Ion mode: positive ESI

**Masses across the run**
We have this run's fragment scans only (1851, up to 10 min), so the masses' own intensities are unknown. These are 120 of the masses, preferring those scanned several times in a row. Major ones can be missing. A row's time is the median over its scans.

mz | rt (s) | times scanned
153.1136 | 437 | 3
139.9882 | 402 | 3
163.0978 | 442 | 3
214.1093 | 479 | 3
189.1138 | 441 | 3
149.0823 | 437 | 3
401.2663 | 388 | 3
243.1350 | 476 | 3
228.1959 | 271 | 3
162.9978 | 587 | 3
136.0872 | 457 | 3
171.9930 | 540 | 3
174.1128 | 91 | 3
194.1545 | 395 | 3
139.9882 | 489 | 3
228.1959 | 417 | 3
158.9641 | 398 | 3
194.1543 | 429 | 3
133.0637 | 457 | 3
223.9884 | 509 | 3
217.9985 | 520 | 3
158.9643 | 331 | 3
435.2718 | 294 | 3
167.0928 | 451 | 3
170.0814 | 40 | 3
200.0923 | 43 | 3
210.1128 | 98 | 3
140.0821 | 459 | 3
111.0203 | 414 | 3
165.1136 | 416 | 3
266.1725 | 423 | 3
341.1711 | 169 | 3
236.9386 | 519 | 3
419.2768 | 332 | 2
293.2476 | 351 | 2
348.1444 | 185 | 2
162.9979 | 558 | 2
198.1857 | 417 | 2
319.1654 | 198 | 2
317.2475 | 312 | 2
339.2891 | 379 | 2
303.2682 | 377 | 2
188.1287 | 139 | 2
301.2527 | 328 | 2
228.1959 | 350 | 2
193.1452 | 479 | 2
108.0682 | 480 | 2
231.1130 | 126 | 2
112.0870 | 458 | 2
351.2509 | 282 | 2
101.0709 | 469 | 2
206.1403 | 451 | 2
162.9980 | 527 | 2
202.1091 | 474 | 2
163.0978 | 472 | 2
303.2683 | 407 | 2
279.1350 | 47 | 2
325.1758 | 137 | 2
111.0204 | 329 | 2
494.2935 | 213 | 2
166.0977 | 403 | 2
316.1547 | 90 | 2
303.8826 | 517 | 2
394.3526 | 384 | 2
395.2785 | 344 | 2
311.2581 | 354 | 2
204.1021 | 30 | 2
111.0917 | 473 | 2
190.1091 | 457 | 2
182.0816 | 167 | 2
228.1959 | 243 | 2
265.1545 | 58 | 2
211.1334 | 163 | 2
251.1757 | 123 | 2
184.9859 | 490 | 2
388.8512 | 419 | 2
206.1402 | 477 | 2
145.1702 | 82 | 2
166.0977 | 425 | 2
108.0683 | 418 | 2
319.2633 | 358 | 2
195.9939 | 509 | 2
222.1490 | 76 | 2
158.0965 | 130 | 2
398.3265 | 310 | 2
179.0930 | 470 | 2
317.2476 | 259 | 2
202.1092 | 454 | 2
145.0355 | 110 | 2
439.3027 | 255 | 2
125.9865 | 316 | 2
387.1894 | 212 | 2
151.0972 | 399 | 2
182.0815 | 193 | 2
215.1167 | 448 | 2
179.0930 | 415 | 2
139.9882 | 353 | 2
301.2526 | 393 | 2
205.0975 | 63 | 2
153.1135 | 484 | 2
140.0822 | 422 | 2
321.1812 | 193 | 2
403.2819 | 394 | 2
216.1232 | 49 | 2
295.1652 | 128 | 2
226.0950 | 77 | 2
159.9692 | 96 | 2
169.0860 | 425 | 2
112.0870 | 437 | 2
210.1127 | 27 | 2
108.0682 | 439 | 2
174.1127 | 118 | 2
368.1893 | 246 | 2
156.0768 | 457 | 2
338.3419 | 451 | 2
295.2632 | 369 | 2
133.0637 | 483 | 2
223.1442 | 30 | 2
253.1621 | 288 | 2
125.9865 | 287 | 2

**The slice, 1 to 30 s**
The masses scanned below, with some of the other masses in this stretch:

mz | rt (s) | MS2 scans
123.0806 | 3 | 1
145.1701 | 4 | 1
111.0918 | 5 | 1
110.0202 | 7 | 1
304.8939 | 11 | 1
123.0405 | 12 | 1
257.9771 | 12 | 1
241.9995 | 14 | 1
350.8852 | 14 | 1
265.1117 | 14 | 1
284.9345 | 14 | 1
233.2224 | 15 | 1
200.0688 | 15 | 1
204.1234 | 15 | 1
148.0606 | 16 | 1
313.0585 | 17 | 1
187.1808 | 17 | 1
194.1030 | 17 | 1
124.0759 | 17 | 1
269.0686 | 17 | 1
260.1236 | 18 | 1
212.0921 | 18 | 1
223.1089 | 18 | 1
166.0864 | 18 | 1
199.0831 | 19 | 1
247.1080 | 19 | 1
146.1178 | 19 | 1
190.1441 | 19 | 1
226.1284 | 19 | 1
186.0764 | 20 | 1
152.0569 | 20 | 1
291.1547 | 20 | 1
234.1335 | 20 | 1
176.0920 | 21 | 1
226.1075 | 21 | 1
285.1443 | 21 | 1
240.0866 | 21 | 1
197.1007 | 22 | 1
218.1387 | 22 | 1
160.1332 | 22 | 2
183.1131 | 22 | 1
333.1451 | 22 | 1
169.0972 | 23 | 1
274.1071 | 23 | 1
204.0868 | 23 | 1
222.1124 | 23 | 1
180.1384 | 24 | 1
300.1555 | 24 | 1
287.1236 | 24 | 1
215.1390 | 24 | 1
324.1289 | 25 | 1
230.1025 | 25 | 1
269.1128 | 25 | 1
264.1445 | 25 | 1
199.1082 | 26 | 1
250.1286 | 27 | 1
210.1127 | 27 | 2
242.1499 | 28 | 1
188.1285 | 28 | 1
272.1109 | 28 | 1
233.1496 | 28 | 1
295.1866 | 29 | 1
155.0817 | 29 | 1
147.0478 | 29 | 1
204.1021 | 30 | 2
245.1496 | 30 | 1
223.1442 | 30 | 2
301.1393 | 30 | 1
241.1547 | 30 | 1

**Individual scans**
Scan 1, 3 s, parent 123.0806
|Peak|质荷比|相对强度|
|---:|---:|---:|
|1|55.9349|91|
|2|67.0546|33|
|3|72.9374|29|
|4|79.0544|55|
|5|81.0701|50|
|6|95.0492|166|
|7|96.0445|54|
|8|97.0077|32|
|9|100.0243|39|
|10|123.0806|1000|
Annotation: Ion C8H11O+, likely [M+H]+ of C8H10O; structure open. Confidence 0.93.
Peak formulas, by exact mass: 67.0546 C5H7+ loss of C3H4O | 79.0544 C6H7+ loss of C2H4O | 81.0701 C6H9+ loss of C2H2O | 95.0492 C6H7O+ loss of C2H4 | 123.0806 C8H11O+ (precursor)
Candidates for C8H10O [M+H]+, with the chance of each: 4-Ethylphenol, CCc1ccc(O)cc1, p=12% | 2-Ethylphenol, CCc1ccccc1O, p=7% | 3-Ethylphenol, CCc1cccc(O)c1, p=6% | 2-Phenylethanol, OCCc1ccccc1, p=3% | 1-Phenylethanol, CC(O)c1ccccc1, p=3% | not listed, p=69%

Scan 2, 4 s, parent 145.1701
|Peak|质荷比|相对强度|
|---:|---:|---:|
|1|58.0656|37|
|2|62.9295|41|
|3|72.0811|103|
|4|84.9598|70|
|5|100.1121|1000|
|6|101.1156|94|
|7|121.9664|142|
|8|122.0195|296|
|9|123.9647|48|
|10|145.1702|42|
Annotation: Ion C8H21N2+, likely [M+H]+ of C8H20N2; structure open. Confidence 0.92. Class: Organonitrogen compounds.
Peak formulas, by exact mass: 72.0811 C4H10N+ loss of C4H11N | 100.1121 C6H14N+ loss of C2H7N | 145.1702 C8H21N2+ (precursor)
Candidates for C8H20N2 [M+H]+, with the chance of each: N,N'-diethylbutane-1,4-diamine, CCNCCCCNCC, p=17% | not listed, p=83%

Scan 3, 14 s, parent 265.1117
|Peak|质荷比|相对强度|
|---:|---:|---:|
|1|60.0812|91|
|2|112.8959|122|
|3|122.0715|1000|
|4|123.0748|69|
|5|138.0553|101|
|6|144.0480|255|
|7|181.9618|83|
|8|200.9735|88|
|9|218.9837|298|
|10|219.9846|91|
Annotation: The ion is C12H17N4OS+. Confidence 1.00. Class: Diazines.
Peak formulas, by exact mass: 60.0812 C3H10N+ | 122.0715 C6H8N3+ loss of C6H9NOS | 144.0480 C6H10NOS+ loss of C6H7N3

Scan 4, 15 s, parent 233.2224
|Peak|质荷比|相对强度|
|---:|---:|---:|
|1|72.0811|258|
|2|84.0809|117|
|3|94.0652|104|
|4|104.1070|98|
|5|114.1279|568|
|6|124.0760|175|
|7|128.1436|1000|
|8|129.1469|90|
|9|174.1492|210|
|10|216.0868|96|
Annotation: Best ion formula, uncertain: C12H29N2O2+. Confidence 0.59.
Peak formulas, by exact mass: 72.0811 C4H10N+ loss of C8H19NO2 | 84.0809 C5H10N+ | 94.0652 C6H8N+ | 104.1070 C5H14NO+ loss of C7H15NO | 114.1279 C7H16N+ loss of C5H13NO2 | 128.1436 C8H18N+ loss of C4H11NO2 | 174.1492 C9H20NO2+ loss of C3H9N

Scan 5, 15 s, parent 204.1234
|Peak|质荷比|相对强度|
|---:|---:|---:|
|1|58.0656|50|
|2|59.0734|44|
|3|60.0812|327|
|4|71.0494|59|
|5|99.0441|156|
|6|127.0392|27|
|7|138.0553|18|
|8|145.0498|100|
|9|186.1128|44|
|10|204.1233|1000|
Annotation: The ion is C9H18NO4+. Confidence 1.00.
Peak formulas, by exact mass: 58.0656 C3H8N+ loss of C6H10O4 | 60.0812 C3H10N+ loss of C6H8O4 | 71.0494 C4H7O+ loss of C5H11NO3 | 99.0441 C5H7O2+ loss of C4H11NO2 | 127.0392 C6H7O3+ | 138.0553 C7H8NO2+ | 145.0498 C6H9O4+ loss of C3H9N | 186.1128 C9H16NO3+ loss of H2O | 204.1233 C9H18NO4+ (precursor)

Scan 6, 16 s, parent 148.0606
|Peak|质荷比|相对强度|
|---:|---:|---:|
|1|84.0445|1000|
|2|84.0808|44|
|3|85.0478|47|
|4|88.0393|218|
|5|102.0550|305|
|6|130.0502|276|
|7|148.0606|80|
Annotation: [M+H]+ of glutamic acid (C5H9NO4); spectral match. NC(CCC(=O)O)C(=O)O.
Peak formulas, by exact mass: 84.0445 C4H6NO+ loss of CH2O2 + H2O | 102.0550 C4H8NO2+ loss of CH2O2 | 130.0502 C5H8NO3+ loss of H2O | 148.0606 C5H10NO4+ (precursor)

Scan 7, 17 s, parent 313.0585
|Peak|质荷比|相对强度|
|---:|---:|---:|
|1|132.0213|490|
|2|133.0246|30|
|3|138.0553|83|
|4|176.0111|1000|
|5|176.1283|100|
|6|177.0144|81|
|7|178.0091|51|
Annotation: Formula candidates: C12H14N2O6P+ 0.20. Small ions: 138.0553 C7H8NO2+.

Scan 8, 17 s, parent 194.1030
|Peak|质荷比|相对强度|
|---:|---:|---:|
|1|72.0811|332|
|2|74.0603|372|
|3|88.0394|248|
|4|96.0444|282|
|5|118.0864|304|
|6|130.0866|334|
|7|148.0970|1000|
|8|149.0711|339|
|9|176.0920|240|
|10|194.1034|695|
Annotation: Best ion formula, uncertain: C7H16NO5+. Confidence 0.60.
Peak formulas, by exact mass: 72.0811 C4H10N+ loss of C3H6O5 | 74.0603 C3H8NO+ loss of C4H8O4 | 88.0394 C3H6NO2+ loss of C4H10O3 | 96.0444 C5H6NO+ | 118.0864 C5H12NO2+ loss of C2H4O3 | 130.0866 C6H12NO2+ loss of CH2O2 + H2O | 148.0970 C6H14NO3+ loss of CH2O2 | 176.0920 C7H14NO4+ loss of H2O | 194.1034 C7H16NO5+ (precursor)
Candidates for C7H15NO5 [M+H]+, with the chance of each: CC(O)C(NC(C)C(O)O)C(=O)O, p=22% | not listed, p=78%

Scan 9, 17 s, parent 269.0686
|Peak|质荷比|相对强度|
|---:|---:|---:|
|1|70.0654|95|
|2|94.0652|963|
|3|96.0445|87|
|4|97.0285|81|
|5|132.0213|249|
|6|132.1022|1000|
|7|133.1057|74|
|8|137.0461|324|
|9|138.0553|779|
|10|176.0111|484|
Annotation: Formula candidates: C11H14N2O4P+ 0.43. Small ions: 138.0553 C7H8NO2+, 137.0461 C5H5N4O+, 97.0285 C5H5O2+, 96.0445 C5H6NO+, 94.0652 C6H8N+, 70.0654 C4H8N+.

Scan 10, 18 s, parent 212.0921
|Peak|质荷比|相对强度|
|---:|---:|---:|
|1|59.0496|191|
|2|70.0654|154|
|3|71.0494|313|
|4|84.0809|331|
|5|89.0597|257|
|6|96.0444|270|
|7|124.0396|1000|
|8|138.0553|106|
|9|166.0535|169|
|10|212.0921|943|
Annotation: The ion is C10H14NO4+. Confidence 0.97.
Peak formulas, by exact mass: 59.0496 C3H7O+ loss of C7H7NO3 | 70.0654 C4H8N+ loss of C6H6O4 | 71.0494 C4H7O+ loss of C6H7NO3 | 84.0809 C5H10N+ loss of C5H4O4 | 89.0597 C4H9O2+ loss of C6H5NO2 | 96.0444 C5H6NO+ loss of C5H8O3 | 124.0396 C6H6NO2+ loss of C4H8O2 | 138.0553 C7H8NO2+ loss of C3H6O2 | 212.0921 C10H14NO4+ (precursor)

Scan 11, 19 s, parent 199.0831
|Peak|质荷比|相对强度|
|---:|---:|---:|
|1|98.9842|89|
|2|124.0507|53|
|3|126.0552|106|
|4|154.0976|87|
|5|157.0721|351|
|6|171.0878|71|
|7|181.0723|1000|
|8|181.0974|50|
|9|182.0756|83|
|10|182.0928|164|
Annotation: Ion C7H11N4O3+, likely [M+H]+ of C7H10N4O3; structure open. Confidence 0.98.
Peak formulas, by exact mass: 124.0507 C5H6N3O+ loss of C2H5NO2 | 126.0552 C6H8NO2+ loss of CH3N3O | 157.0721 C5H9N4O2+ loss of C2H2O | 171.0878 C6H11N4O2+ loss of CO | 181.0723 C7H9N4O2+ loss of H2O

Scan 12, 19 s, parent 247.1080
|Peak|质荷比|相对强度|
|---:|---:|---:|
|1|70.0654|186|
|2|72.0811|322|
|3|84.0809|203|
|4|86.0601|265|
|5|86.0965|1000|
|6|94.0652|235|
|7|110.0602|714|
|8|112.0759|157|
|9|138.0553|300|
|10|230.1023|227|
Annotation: Best ion formula, uncertain: C13H15N2O3+. Confidence 0.73.
Peak formulas, by exact mass: 70.0654 C4H8N+ loss of C9H7NO3 | 72.0811 C4H10N+ loss of C9H5NO3 | 84.0809 C5H10N+ loss of C8H5NO3 | 86.0601 C4H8NO+ loss of C9H7NO2 | 94.0652 C6H8N+ loss of C7H7NO3 | 110.0602 C6H8NO+ loss of C7H7NO2 | 112.0759 C6H10NO+ loss of C7H5NO2 | 138.0553 C7H8NO2+ loss of C6H7NO

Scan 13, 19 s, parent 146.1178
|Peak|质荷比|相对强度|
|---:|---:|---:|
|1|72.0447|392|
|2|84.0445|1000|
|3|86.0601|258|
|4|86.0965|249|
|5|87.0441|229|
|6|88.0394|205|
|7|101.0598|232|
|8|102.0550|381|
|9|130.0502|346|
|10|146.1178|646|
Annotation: The ion is C7H16NO2+. Confidence 1.00.
Peak formulas, by exact mass: 72.0447 C3H6NO+ loss of C4H10O | 84.0445 C4H6NO+ | 86.0601 C4H8NO+ loss of C3H8O | 86.0965 C5H12N+ loss of C2H4O2 | 87.0441 C4H7O2+ loss of C3H9N | 88.0394 C3H6NO2+ loss of C4H10 | 101.0598 C5H9O2+ loss of C2H7N | 102.0550 C4H8NO2+ loss of C3H8 | 146.1178 C7H16NO2+ (precursor)

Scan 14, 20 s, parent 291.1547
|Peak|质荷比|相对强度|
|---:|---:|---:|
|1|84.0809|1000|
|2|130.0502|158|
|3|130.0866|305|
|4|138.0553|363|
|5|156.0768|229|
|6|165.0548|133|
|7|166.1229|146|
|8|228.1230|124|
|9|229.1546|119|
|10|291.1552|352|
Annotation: Ion C12H23N2O6+, likely [M+H]+ of C12H22N2O6; structure open. Confidence 0.94.
Peak formulas, by exact mass: 84.0809 C5H10N+ | 130.0502 C5H8NO3+ loss of C7H15NO3 | 130.0866 C6H12NO2+ loss of C6H11NO4 | 138.0553 C7H8NO2+ | 165.0548 C9H9O3+ | 166.1229 C10H16NO+ loss of C2H7NO5 | 228.1230 C11H18NO4+ loss of CH5NO2 | 229.1546 C11H21N2O3+ loss of CH2O3 | 291.1552 C12H23N2O6+ (precursor)
Candidates for C12H22N2O6 [M+H]+, with the chance of each: CC(O)(CC(=O)O)CC(=O)NC(CCCCN)C(=O)O, p=10% | CC(O)(CC(=O)O)CC(=O)NCCCCC(N)C(=O)O (in silico), p=7% | not listed, p=83%

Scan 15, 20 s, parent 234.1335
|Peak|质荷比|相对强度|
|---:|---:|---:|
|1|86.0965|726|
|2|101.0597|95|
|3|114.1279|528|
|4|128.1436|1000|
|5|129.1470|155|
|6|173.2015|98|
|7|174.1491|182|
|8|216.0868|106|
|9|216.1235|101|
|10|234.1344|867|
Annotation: Ion C10H20NO5+, likely [M+H]+ of C10H19NO5; structure open. Confidence 0.84.
Peak formulas, by exact mass: 86.0965 C5H12N+ loss of C5H8O5 | 101.0597 C5H9O2+ loss of C5H11NO3 | 114.1279 C7H16N+ loss of C3H4O5 | 128.1436 C8H18N+ loss of C2H2O5 | 216.1235 C10H18NO4+ loss of H2O | 234.1344 C10H20NO5+ (precursor)

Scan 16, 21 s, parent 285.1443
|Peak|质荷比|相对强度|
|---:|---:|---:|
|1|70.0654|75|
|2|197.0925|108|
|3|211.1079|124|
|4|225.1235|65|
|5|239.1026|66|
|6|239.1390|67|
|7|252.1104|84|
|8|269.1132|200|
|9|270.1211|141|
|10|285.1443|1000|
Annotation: [M+H]+ of C13H20N2O5, probably Palythene, CC=CN=C1CC(O)(CO)CC(NCC(=O)O)=C1OC. Confidence 0.72. Class: Carboxylic acids and derivatives.
Peak formulas, by exact mass: 70.0654 C4H8N+ | 197.0925 C9H13N2O3+ loss of C4H8O2 | 211.1079 C10H15N2O3+ loss of C3H6O2 | 225.1235 C11H17N2O3+ from *NC1=C(OC)C(=NC=CC)CC(O)(CO)C1 | 239.1026 C11H15N2O4+ loss of C2H6O | 239.1390 C12H19N2O3+ loss of CH2O2 | 252.1104 C12H16N2O4+• | 269.1132 C12H17N2O5+ loss of CH4 | 270.1211 C12H18N2O5+• | 285.1443 C13H21N2O5+ (precursor)
Candidates for C13H20N2O5 [M+H]+, with the chance of each: Palythene, CC=CN=C1CC(O)(CO)CC(NCC(=O)O)=C1OC, p=72% | not listed, p=28%

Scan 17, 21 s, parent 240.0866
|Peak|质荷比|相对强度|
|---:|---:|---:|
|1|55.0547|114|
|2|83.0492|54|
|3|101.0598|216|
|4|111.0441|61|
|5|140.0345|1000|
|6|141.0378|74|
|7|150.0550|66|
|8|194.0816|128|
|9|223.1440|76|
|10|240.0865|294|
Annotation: Ion C11H14NO5+, likely [M+H]+ of C11H13NO5; structure open. Confidence 0.96.
Peak formulas, by exact mass: 55.0547 C4H7+ loss of C7H7NO5 | 83.0492 C5H7O+ loss of C6H7NO4 | 101.0598 C5H9O2+ loss of C6H5NO3 | 111.0441 C6H7O2+ loss of C5H7NO3 | 140.0345 C6H6NO3+ loss of C5H8O2 | 150.0550 C8H8NO2+ loss of C3H6O3 | 194.0816 C10H12NO3+ loss of CH2O2 | 240.0865 C11H14NO5+ (precursor)

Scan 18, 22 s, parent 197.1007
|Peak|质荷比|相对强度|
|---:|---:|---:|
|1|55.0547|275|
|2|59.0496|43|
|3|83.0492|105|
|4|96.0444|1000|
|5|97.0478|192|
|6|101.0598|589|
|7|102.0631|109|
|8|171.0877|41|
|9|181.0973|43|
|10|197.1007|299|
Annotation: The ion is C10H14NO3+. What was isolated is the M+1 isotope of that ion. Confidence 0.95.

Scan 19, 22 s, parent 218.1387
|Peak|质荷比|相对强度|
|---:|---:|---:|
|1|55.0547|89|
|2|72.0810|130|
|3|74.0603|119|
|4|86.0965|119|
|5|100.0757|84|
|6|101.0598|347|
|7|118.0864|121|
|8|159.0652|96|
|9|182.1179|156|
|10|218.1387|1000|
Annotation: The ion is C10H20NO4+. Confidence 1.00.
Peak formulas, by exact mass: 55.0547 C4H7+ loss of C6H13NO4 | 72.0810 C4H10N+ loss of C6H10O4 | 74.0603 C3H8NO+ loss of C7H12O3 | 86.0965 C5H12N+ loss of C5H8O4 | 100.0757 C5H10NO+ loss of C5H10O3 | 101.0598 C5H9O2+ loss of C5H11NO2 | 118.0864 C5H12NO2+ loss of C5H8O2 | 159.0652 C7H11O4+ loss of C3H9N | 182.1179 C10H16NO2+ loss of 2 H2O | 218.1387 C10H20NO4+ (precursor)

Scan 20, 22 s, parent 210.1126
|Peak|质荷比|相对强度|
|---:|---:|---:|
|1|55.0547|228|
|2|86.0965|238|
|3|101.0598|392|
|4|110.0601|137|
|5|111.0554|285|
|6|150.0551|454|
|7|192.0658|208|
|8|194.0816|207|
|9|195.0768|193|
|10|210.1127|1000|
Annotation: Ion C11H16NO3+, likely [M+H]+ of C11H15NO3; structure open. Confidence 0.93.
Peak formulas, by exact mass: 55.0547 C4H7+ loss of C7H9NO3 | 86.0965 C5H12N+ loss of C6H4O3 | 101.0598 C5H9O2+ loss of C6H7NO | 110.0601 C6H8NO+ loss of C5H8O2 | 150.0551 C8H8NO2+ loss of C3H8O | 194.0816 C10H12NO3+ loss of CH4 | 210.1127 C11H16NO3+ (precursor)

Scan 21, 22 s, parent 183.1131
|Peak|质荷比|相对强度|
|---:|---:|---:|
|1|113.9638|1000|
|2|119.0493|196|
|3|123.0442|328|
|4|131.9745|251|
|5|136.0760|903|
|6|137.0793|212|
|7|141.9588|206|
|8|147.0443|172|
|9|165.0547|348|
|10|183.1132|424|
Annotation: The ion is C9H15N2O2+. Another ion of the same compound would help confirm this. Much of the strong signal is not assigned to this ion.

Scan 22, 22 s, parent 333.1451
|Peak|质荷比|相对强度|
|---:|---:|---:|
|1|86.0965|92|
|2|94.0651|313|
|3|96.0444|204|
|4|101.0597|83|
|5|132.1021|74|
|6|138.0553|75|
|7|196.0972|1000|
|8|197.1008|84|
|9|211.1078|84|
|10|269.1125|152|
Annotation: Formula candidates: C17H21N2O5+ 0.22. Small ions: 138.0553 C7H8NO2+, 132.1021 C6H14NO2+, 101.0597 C5H9O2+, 96.0444 C5H6NO+, 94.0651 C6H8N+, 86.0965 C5H12N+.

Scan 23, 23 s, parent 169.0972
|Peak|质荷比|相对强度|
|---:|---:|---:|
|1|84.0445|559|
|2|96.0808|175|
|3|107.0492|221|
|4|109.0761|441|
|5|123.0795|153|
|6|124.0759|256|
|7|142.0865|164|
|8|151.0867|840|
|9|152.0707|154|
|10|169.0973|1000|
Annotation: Ion C8H13N2O2+, likely [M+H]+ of C8H12N2O2; structure open. Confidence 0.84.
Peak formulas, by exact mass: 84.0445 C4H6NO+ loss of C4H7NO | 96.0808 C6H10N+ loss of C2H3NO2 | 107.0492 C7H7O+ loss of CH6N2O | 109.0761 C6H9N2+ loss of C2H4O2 | 124.0759 C7H10NO+ loss of CH3NO | 142.0865 C7H12NO2+ loss of HCN | 151.0867 C8H11N2O+ loss of H2O | 152.0707 C8H10NO2+ loss of NH3 | 169.0973 C8H13N2O2+ (precursor)

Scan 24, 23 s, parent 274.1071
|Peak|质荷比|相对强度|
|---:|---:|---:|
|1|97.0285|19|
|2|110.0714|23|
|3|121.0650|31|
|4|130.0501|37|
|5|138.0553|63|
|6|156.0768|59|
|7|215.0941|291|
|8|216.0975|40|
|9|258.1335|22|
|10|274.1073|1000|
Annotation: Best ion formula, uncertain: C15H16NO4+. A better scan would help confirm this. Confidence 0.78.
Peak formulas, by exact mass: 97.0285 C5H5O2+ loss of C10H11NO2 | 121.0650 C8H9O+ loss of C7H7NO3 | 130.0501 C5H8NO3+ loss of C10H8O | 138.0553 C7H8NO2+ loss of C8H8O2 | 215.0941 C13H13NO2+• | 274.1073 C15H16NO4+ (precursor)
Candidates for C15H15NO4 [M+H]+, with the chance of each: Zelandopam, Oc1ccc(C2CNCc3c2ccc(O)c3O)cc1O, p=18% | not listed, p=82%

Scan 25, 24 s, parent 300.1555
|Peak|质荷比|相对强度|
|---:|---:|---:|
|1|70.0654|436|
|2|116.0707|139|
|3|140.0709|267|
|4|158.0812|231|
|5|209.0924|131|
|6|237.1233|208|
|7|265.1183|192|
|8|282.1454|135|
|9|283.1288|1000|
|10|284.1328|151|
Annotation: Ion C13H22N3O5+, likely [M+H]+ of C13H21N3O5; structure open. Confidence 0.81.
Peak formulas, by exact mass: 70.0654 C4H8N+ | 116.0707 C5H10NO2+ loss of C8H12N2O3 | 140.0709 C7H10NO2+ loss of C6H12N2O3 | 158.0812 C7H12NO3+ loss of C6H10N2O2 | 209.0924 C10H13N2O3+ loss of C3H9NO2 | 237.1233 C12H17N2O3+ loss of CH5NO2 | 265.1183 C13H17N2O4+ loss of H2O + NH3 | 282.1454 C13H20N3O4+ loss of H2O | 283.1288 C13H19N2O5+ loss of NH3

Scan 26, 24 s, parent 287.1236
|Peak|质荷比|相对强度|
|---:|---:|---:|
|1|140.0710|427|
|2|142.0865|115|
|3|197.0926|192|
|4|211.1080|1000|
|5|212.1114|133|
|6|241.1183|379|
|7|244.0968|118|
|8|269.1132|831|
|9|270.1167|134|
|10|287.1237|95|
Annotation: Ion C12H19N2O6+, likely [M+H]+ of C12H18N2O6; structure open. Confidence 0.81.
Peak formulas, by exact mass: 140.0710 C7H10NO2+ loss of C5H9NO4 | 142.0865 C7H12NO2+ loss of C5H7NO4 | 197.0926 C9H13N2O3+ loss of C3H6O3 | 211.1080 C10H15N2O3+ loss of C2H4O3 | 241.1183 C11H17N2O4+ loss of CH2O2 | 269.1132 C12H17N2O5+ loss of H2O | 287.1237 C12H19N2O6+ (precursor)

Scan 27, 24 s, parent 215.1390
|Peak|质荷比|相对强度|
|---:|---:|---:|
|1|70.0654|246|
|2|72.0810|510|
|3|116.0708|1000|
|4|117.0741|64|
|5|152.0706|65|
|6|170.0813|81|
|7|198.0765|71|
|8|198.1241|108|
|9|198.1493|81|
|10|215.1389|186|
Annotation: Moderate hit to Valylproline, CC(C)C(N)C(=O)N1CCCC1C(=O)O; C10H18N2O3 as [M+H]+. The formula is firmer than the structure.
Peak formulas, by exact mass: 70.0654 C4H8N+ loss of C6H11NO3 | 72.0810 C4H10N+ loss of C6H9NO3 | 116.0708 C5H10NO2+ loss of C5H9NO | 170.0813 C8H12NO3+ loss of C2H7N | 215.1389 C10H19N2O3+ (precursor)

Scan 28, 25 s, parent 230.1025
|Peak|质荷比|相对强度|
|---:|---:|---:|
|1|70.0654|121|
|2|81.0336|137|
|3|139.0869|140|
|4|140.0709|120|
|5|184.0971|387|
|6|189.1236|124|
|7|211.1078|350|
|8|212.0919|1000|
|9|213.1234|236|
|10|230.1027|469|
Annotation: The ion is C10H16NO5+. Confidence 0.99.
Peak formulas, by exact mass: 70.0654 C4H8N+ loss of C6H8O5 | 81.0336 C5H5O+ loss of C5H11NO4 | 140.0709 C7H10NO2+ loss of C3H6O3 | 184.0971 C9H14NO3+ loss of CH2O2 | 212.0919 C10H14NO4+ loss of H2O | 230.1027 C10H16NO5+ (precursor)

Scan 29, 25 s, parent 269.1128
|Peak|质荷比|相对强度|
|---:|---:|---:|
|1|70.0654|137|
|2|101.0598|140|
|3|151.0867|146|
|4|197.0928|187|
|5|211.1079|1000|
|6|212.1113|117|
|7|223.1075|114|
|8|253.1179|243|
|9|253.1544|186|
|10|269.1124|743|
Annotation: Elutes with scan 26, and the two masses fit one molecule, C12H18N2O6, as [M+H]+ there and [M+H-H2O]+ here. So this ion is probably C12H17N2O5+.
Peak formulas, by exact mass: 70.0654 C4H8N+ loss of C8H9NO5 | 101.0598 C5H9O2+ loss of C7H8N2O3 | 151.0867 C8H11N2O+ loss of C4H6O4 | 197.0928 C9H13N2O3+ loss of C3H4O2 | 211.1079 C10H15N2O3+ loss of C2H2O2 | 223.1075 C11H15N2O3+ loss of CH2O2 | 269.1124 C12H17N2O5+ (precursor)

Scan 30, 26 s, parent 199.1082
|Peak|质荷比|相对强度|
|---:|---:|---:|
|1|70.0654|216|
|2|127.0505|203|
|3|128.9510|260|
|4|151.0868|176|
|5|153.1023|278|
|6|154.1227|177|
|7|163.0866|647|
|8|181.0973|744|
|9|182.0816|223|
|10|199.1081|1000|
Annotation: Ion C9H15N2O3+, likely [M+H]+ of C9H14N2O3; structure open. Confidence 0.84.
Peak formulas, by exact mass: 70.0654 C4H8N+ loss of C5H7NO3 | 127.0505 C5H7N2O2+ loss of C4H8O | 151.0868 C8H11N2O+ loss of CH4O2 | 153.1023 C8H13N2O+ loss of CH2O2 | 163.0866 C9H11N2O+ loss of 2 H2O | 181.0973 C9H13N2O2+ loss of H2O | 182.0816 C9H12NO3+ loss of NH3 | 199.1081 C9H15N2O3+ (precursor)

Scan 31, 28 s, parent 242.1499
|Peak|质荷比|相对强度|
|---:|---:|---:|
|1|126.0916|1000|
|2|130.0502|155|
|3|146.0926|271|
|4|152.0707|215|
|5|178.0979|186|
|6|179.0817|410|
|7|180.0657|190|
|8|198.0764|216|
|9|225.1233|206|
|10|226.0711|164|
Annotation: Best ion formula, uncertain: C11H20N3O3+. Confidence 0.68.
Peak formulas, by exact mass: 126.0916 C7H12NO+ loss of C4H8N2O2 | 130.0502 C5H8NO3+ loss of C6H12N2 | 146.0926 C5H12N3O2+ loss of C6H8O | 152.0707 C8H10NO2+ loss of C3H10N2O | 178.0979 C9H12N3O+ | 179.0817 C9H11N2O2+ | 225.1233 C11H17N2O3+ loss of NH3

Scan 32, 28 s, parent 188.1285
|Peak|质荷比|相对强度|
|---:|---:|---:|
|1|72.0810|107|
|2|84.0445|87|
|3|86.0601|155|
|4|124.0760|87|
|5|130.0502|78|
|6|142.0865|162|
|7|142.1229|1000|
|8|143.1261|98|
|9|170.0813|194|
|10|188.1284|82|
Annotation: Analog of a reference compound (CCC=CC(=O)NC(C(=O)O)C(C)C); mass difference -12.0000, -C. Formula C9H17NO3, [M+H]+. Treat the relationship as a lead only.
Peak formulas, by exact mass: 72.0810 C4H10N+ loss of C5H8O3 | 84.0445 C4H6NO+ loss of C5H12O2 | 86.0601 C4H8NO+ loss of C5H10O2 | 124.0760 C7H10NO+ | 142.0865 C7H12NO2+ loss of C2H6O | 142.1229 C8H16NO+ loss of CH2O2 | 188.1284 C9H18NO3+ (precursor)

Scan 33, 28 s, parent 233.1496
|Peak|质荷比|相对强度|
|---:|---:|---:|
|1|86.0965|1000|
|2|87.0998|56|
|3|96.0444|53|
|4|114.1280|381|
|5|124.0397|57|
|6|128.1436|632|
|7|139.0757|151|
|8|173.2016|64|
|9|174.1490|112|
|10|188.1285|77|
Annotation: The ion is C10H21N2O4+. Confidence 0.98.
Peak formulas, by exact mass: 86.0965 C5H12N+ loss of C5H9NO4 | 96.0444 C5H6NO+ | 114.1280 C7H16N+ loss of C3H5NO4 | 124.0397 C6H6NO2+ | 128.1436 C8H18N+ loss of C2H3NO4 | 139.0757 C8H11O2+ | 174.1490 C9H20NO2+ loss of CHNO2 | 188.1285 C9H18NO3+ loss of CH3NO

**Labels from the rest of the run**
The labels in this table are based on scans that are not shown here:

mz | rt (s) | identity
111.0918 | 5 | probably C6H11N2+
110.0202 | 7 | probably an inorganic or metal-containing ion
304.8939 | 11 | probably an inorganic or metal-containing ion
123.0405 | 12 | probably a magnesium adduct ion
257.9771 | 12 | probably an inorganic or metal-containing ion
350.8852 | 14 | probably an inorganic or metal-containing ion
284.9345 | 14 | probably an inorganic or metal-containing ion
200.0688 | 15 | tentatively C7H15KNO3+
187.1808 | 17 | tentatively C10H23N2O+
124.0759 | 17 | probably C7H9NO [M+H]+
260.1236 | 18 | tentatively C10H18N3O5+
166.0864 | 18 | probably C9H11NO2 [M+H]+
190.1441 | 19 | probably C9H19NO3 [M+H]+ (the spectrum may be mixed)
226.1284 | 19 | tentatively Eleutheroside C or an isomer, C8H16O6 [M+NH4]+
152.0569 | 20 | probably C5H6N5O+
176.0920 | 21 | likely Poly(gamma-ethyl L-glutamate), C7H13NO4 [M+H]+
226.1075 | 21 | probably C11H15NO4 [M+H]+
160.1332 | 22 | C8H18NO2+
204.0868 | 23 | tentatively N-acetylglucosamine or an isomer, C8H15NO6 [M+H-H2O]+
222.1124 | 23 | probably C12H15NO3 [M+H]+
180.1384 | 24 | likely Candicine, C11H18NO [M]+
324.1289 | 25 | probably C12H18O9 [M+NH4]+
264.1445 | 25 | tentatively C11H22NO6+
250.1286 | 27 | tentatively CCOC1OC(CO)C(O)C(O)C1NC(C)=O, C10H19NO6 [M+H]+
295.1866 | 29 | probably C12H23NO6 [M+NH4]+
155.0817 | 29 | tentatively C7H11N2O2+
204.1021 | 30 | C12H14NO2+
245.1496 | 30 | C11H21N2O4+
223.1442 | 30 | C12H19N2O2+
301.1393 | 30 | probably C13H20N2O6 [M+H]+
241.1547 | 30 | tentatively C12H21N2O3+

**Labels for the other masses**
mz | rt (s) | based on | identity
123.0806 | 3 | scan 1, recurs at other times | probably C8H10O [M+H]+ (perhaps background, or a peak's tail)
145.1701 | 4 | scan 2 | probably C8H20N2 [M+H]+
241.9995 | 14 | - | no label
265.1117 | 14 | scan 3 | C12H17N4OS+
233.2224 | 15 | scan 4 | tentatively C12H29N2O2+
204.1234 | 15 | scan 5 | C9H18NO4+
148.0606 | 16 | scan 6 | putatively glutamic acid, C5H9NO4 [M+H]+
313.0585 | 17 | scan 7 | no label
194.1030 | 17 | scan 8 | tentatively C7H16NO5+
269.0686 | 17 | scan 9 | no label
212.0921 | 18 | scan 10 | C10H14NO4+
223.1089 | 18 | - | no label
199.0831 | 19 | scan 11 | probably C7H10N4O3 [M+H]+
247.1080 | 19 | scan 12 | tentatively C13H15N2O3+
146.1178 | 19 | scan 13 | C7H16NO2+
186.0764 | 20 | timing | probably [M+H-2H2O]+ of the molecule that gives 204.0868 (tentatively N-acetylglucosamine or an isomer)
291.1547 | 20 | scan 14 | probably C12H22N2O6 [M+H]+
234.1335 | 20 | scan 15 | probably C10H19NO5 [M+H]+
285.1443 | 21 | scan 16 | likely Palythene, C13H20N2O5 [M+H]+
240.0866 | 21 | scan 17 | probably C11H13NO5 [M+H]+
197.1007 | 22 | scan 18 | perhaps an isotope peak of C10H14NO3+
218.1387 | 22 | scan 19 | C10H20NO4+
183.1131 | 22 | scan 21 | probably C9H15N2O2+ (the spectrum may be mixed)
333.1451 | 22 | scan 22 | no label
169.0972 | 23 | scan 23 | probably C8H12N2O2 [M+H]+
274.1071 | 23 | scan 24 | tentatively C15H16NO4+
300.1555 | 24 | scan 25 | probably C13H21N3O5 [M+H]+
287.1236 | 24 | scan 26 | probably C12H18N2O6 [M+H]+
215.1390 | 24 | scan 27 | tentatively Valylproline or an isomer, C10H18N2O3 [M+H]+
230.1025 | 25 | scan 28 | C10H16NO5+
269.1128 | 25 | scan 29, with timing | probably [M+H-H2O]+ of the molecule that gives 287.1236 (C12H18N2O6)
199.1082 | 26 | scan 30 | probably C9H14N2O3 [M+H]+
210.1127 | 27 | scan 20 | probably C11H15NO3 [M+H]+
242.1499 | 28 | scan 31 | tentatively C11H20N3O3+
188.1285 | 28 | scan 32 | probably C9H17NO3 [M+H]+
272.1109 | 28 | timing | probably [M+Na]+ of the molecule that gives 250.1286 (tentatively CCOC1OC(CO)C(O)C(O)C1NC(C)=O)
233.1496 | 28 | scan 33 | C10H21N2O4+
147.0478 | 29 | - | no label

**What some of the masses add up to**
- At 23 s, 2 masses probably come from one molecule, tentatively N-acetylglucosamine or an isomer (C8H15NO6): 204.0868 [M+H-H2O]+ and 186.0764 [M+H-2H2O]+.
- At 24 s, 2 masses probably come from one molecule, C12H18N2O6: 287.1236 [M+H]+ and 269.1128 [M+H-H2O]+.
- At 27 s, 2 masses probably come from one molecule, tentatively CCOC1OC(CO)C(O)C(O)C1NC(C)=O (C10H19NO6): 250.1286 [M+H]+ and 272.1109 [M+Na]+.